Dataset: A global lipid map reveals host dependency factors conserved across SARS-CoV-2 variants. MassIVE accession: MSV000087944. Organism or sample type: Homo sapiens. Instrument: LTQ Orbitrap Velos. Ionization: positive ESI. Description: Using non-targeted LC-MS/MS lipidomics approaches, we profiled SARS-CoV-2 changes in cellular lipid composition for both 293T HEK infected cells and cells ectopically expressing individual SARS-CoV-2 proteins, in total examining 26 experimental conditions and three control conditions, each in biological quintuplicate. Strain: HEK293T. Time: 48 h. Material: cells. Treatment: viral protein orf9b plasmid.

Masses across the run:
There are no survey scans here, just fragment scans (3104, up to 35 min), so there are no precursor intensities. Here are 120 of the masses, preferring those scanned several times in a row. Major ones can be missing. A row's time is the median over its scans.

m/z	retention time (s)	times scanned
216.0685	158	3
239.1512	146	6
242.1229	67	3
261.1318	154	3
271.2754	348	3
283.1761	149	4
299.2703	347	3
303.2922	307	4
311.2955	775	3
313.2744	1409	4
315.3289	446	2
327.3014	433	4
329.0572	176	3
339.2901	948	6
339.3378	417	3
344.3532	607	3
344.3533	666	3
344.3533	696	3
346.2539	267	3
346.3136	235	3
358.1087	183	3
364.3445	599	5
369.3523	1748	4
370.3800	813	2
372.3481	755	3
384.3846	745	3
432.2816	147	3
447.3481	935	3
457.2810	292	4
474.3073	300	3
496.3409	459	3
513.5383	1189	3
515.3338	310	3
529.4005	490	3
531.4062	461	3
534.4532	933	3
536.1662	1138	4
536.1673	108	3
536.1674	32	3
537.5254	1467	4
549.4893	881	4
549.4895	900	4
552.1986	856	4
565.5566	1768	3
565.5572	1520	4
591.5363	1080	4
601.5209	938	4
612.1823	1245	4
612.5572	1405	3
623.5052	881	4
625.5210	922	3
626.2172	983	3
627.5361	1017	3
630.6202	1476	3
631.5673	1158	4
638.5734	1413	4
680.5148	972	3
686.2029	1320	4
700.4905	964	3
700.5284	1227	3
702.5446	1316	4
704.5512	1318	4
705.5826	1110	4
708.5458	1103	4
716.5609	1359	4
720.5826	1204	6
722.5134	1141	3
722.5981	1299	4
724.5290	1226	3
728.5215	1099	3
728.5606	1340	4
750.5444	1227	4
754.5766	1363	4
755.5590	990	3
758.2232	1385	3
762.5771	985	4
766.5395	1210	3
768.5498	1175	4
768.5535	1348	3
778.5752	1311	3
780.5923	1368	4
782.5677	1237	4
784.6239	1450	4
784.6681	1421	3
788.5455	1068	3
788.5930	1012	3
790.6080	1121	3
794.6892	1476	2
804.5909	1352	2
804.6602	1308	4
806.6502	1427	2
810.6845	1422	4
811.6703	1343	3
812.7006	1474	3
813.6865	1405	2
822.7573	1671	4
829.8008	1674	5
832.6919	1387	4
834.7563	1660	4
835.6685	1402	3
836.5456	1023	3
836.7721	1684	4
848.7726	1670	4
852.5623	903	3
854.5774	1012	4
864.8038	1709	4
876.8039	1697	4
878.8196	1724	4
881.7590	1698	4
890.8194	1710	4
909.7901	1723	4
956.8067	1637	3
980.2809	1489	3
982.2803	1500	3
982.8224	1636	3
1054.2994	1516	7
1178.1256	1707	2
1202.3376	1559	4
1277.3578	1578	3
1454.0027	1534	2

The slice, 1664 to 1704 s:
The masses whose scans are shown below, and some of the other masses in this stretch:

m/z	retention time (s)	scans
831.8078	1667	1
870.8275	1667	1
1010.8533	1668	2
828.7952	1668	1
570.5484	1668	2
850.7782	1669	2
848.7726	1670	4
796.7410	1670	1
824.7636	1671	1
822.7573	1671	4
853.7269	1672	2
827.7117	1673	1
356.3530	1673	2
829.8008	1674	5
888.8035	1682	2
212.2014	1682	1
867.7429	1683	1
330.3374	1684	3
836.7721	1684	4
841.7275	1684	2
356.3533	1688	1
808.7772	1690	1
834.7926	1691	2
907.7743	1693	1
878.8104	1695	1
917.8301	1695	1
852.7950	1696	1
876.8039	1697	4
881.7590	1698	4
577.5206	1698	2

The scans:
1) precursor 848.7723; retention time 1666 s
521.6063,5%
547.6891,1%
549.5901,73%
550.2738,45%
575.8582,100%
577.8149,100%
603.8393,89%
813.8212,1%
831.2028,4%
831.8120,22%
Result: Best ion formula, uncertain: C53H102NO6+. A better scan would help confirm this. Some main peaks are unassigned, so the spectrum may be mixed.

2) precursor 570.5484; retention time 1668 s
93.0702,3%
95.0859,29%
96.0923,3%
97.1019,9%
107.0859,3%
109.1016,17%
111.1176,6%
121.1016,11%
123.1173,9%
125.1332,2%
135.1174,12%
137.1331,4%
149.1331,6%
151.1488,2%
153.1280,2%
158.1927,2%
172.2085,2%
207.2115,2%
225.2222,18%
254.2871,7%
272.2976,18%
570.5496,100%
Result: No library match. Formula: undetermined. Small ions: 153.1280 C10H17O+, 151.1488 C11H19+, 149.1331 C11H17+, 137.1331 C10H17+, 135.1174 C10H15+, 125.1332 C9H17+, 123.1173 C9H15+, 121.1016 C9H13+, 111.1176 C8H15+, 109.1016 C8H13+, 107.0859 C8H11+, 97.1019 C7H13+, 95.0859 C7H11+, 93.0702 C7H9+.

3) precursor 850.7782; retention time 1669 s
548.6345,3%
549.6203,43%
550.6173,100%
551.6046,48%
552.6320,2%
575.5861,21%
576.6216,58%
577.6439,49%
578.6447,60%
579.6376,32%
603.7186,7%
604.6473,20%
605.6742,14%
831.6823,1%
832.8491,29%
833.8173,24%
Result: Best ion formula, uncertain: C53H102NO6+. What was isolated is the M+2 isotope of that ion.

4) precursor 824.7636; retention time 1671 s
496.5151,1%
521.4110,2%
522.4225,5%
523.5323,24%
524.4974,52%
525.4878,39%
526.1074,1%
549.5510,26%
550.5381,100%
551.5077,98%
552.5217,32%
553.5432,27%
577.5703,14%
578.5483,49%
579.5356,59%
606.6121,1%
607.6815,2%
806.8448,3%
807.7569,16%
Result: Best ion formula, uncertain: C51H100NO6+. What was isolated is the M+2 isotope of that ion.

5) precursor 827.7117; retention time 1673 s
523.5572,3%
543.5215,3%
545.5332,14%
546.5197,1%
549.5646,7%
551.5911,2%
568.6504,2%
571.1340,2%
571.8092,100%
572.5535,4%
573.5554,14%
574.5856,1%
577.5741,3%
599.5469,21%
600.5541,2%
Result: Best ion formula, uncertain: C51H96NaO6+. A better scan would help confirm this. Some main peaks are unassigned, so the spectrum may be mixed.

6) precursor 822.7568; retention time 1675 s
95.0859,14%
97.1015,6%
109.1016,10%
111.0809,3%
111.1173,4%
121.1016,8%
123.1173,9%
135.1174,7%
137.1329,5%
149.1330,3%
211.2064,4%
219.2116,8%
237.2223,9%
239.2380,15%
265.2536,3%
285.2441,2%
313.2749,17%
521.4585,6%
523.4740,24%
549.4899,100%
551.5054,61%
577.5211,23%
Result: triacylglycerol; TG 48:1; C51H96O6; [M+NH4]+. Sum composition; the individual chains are not resolved.
Peak formulas, by exact mass:
  95.0859: C7H11+
  97.1015: C7H13+
  109.1016: C8H13+
  121.1016: C9H13+
  123.1173: C9H15+
  135.1174: C10H15+
  137.1329: C10H17+
  211.2064: C14H27O+
  219.2116: C16H27+
  237.2223: C16H29O+
  239.2380: C16H31O+
  313.2749: C19H37O3+
  521.4585: C33H61O4+
  523.4740: C33H63O4+
  549.4899: C35H65O4+
  551.5054: C35H67O4+
  577.5211: C37H69O4+

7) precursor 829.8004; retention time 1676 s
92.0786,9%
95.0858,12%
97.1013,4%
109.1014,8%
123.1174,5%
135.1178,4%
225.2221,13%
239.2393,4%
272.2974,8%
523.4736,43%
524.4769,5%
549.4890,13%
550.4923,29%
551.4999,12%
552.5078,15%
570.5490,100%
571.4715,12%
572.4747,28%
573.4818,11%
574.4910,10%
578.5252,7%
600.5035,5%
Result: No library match. Formula: undetermined. Small ions: 109.1014 C8H13+, 95.0858 C7H11+.

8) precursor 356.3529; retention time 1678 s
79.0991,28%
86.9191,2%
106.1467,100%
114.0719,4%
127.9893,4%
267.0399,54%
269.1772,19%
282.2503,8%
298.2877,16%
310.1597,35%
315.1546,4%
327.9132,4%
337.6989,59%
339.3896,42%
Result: Best ion formula, uncertain: C22H46NO2+. Some main peaks are unassigned, so the spectrum may be mixed.

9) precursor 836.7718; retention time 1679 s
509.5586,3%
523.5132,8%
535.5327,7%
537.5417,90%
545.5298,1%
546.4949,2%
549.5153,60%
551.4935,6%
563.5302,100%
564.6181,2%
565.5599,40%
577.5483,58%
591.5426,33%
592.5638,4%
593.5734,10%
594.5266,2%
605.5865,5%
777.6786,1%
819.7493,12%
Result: Best ion formula, uncertain: C52H102NO6+.

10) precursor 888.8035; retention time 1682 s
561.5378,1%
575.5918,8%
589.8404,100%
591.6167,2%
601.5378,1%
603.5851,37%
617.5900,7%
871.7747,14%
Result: Composition C56H106NO6+; not identified further. A better scan would help confirm this. Some main peaks are unassigned, so the spectrum may be mixed.

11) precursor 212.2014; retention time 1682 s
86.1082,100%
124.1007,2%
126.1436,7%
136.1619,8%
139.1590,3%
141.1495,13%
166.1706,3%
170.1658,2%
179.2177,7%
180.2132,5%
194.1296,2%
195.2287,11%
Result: Best ion formula, uncertain: C13H26NO+.

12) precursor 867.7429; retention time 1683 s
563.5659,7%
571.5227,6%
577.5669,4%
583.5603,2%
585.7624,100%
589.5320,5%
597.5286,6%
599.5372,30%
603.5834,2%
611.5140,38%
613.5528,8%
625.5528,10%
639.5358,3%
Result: Composition C54H100NaO6+; not identified further. A better scan would help confirm this. Some main peaks are unassigned, so the spectrum may be mixed.

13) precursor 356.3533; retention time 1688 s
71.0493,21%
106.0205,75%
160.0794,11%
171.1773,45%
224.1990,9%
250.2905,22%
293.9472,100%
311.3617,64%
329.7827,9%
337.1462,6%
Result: Best ion formula, uncertain: C22H46NO2+. Some main peaks are unassigned, so the spectrum may be mixed.

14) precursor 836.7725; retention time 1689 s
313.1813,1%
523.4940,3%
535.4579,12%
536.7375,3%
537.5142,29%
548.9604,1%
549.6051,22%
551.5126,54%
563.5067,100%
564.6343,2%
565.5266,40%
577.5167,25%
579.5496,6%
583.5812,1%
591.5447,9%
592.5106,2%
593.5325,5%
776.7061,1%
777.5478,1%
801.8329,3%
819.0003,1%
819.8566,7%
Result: Composition C52H102NO6+; not identified further.

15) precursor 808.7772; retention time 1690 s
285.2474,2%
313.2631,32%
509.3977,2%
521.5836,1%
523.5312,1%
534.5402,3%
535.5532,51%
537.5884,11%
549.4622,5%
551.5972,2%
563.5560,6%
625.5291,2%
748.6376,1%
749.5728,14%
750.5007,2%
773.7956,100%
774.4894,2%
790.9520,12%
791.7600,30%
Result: Best ion formula, uncertain: C51H102NO5+. Some main peaks are unassigned, so the spectrum may be mixed.

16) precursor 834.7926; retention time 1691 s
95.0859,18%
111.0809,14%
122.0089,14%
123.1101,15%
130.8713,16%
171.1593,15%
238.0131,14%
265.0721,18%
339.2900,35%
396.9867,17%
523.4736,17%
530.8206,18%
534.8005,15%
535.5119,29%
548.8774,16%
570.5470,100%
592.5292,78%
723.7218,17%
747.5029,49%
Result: Composition C53H104NO5+; not identified further.

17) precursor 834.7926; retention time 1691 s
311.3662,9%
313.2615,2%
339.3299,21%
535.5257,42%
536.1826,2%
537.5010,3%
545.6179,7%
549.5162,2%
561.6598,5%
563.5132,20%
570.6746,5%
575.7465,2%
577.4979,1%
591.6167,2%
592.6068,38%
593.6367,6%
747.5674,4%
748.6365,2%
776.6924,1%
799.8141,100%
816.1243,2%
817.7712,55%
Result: Best ion formula, uncertain: C53H104NO5+.

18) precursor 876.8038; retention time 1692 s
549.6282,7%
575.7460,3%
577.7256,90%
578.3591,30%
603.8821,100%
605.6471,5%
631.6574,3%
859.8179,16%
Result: Composition C55H106NO6+; not identified further. A better scan would help confirm this. Some main peaks are unassigned, so the spectrum may be mixed.

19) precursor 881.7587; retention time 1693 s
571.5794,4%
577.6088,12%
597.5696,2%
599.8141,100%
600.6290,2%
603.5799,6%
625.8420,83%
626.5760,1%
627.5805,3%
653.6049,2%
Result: Composition C55H102NaO6+; not identified further. A better scan would help confirm this. Some main peaks are unassigned, so the spectrum may be mixed.

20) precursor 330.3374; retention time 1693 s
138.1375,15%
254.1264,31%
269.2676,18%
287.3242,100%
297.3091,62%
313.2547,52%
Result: Best ion formula, uncertain: C20H44NO2+. Some main peaks are unassigned, so the spectrum may be mixed.

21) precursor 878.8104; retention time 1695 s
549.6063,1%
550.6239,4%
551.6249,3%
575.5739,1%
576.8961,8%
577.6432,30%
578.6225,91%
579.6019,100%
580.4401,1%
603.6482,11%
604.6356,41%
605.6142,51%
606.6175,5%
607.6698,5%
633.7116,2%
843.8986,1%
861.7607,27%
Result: Best ion formula, uncertain: C55H106NO6+. What was isolated is the M+2 isotope of that ion.

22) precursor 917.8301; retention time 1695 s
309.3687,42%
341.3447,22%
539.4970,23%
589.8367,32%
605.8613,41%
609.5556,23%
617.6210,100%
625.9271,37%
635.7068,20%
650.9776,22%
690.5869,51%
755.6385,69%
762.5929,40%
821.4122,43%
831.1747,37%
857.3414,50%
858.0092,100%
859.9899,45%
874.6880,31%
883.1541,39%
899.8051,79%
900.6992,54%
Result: Composition C57H109N2O6+; not identified further. Another ion of the same compound would help confirm this.

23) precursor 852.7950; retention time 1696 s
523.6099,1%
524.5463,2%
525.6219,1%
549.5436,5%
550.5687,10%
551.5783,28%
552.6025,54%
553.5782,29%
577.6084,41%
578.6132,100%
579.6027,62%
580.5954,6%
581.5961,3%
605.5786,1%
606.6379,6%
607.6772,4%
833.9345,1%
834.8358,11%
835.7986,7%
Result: Best ion formula, uncertain: C53H104NO6+. What was isolated is the M+2 isotope of that ion.

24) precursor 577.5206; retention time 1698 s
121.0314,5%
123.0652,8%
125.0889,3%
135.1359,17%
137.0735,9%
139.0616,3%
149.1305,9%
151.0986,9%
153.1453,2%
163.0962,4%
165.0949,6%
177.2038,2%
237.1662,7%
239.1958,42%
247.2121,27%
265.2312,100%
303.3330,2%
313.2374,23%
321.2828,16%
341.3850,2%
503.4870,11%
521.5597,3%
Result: Best ion formula, uncertain: C37H69O4+. A better scan would help confirm this. Some main peaks are unassigned, so the spectrum may be mixed.

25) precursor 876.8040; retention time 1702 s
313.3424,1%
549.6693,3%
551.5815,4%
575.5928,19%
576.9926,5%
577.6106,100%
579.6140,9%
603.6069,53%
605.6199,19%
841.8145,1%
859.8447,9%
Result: Composition C55H106NO6+; not identified further. A better scan would help confirm this.

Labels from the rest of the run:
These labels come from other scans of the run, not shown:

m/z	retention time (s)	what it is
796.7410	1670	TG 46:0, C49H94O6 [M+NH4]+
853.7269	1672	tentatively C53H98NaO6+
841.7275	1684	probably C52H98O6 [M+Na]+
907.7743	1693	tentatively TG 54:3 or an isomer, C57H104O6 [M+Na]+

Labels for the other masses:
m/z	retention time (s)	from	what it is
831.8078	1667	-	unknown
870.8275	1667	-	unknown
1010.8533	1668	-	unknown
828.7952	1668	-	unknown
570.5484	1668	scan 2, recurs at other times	unknown (perhaps background, or a peak's tail)
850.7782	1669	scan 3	perhaps an isotope peak of C53H102NO6+
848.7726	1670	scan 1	tentatively C53H102NO6+ (the spectrum may be mixed)
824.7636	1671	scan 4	perhaps an isotope peak of C51H100NO6+
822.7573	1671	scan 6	TG 48:1, C51H96O6 [M+NH4]+
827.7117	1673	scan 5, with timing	probably [M+Na]+ of the molecule that gives 822.7573 (TG 48:1)
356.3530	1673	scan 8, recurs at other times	tentatively C22H46NO2+ (the spectrum may be mixed) (perhaps background, or a peak's tail)
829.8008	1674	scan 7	unknown
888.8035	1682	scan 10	probably C56H106NO6+ (the spectrum may be mixed)
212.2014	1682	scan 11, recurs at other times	tentatively C13H26NO+ (perhaps background, or a peak's tail)
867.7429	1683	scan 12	probably C54H100NaO6+ (the spectrum may be mixed)
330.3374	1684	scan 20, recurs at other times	tentatively C20H44NO2+ (the spectrum may be mixed) (perhaps background, or a peak's tail)
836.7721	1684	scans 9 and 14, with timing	probably [M+NH4]+ of the molecule that gives 841.7275 (C52H98O6)
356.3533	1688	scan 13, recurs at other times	tentatively C22H46NO2+ (the spectrum may be mixed) (perhaps background, or a peak's tail)
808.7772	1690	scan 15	tentatively C51H102NO5+ (the spectrum may be mixed)
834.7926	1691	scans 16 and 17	probably C53H104NO5+
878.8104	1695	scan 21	perhaps an isotope peak of C55H106NO6+
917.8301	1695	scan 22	probably C57H109N2O6+
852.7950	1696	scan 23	perhaps an isotope peak of C53H104NO6+
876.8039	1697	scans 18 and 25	probably C55H106NO6+ (the spectrum may be mixed)
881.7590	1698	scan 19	probably C55H102NaO6+ (the spectrum may be mixed)
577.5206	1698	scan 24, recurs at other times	tentatively C37H69O4+ (the spectrum may be mixed) (perhaps background, or a peak's tail)

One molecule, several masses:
- At 1671 s, 2 masses probably come from one molecule, TG 48:1 (C51H96O6): 822.7573 [M+NH4]+ and 827.7117 [M+Na]+.
- At 1684 s, 2 masses probably come from one molecule, C52H98O6: 841.7275 [M+Na]+ and 836.7721 [M+NH4]+.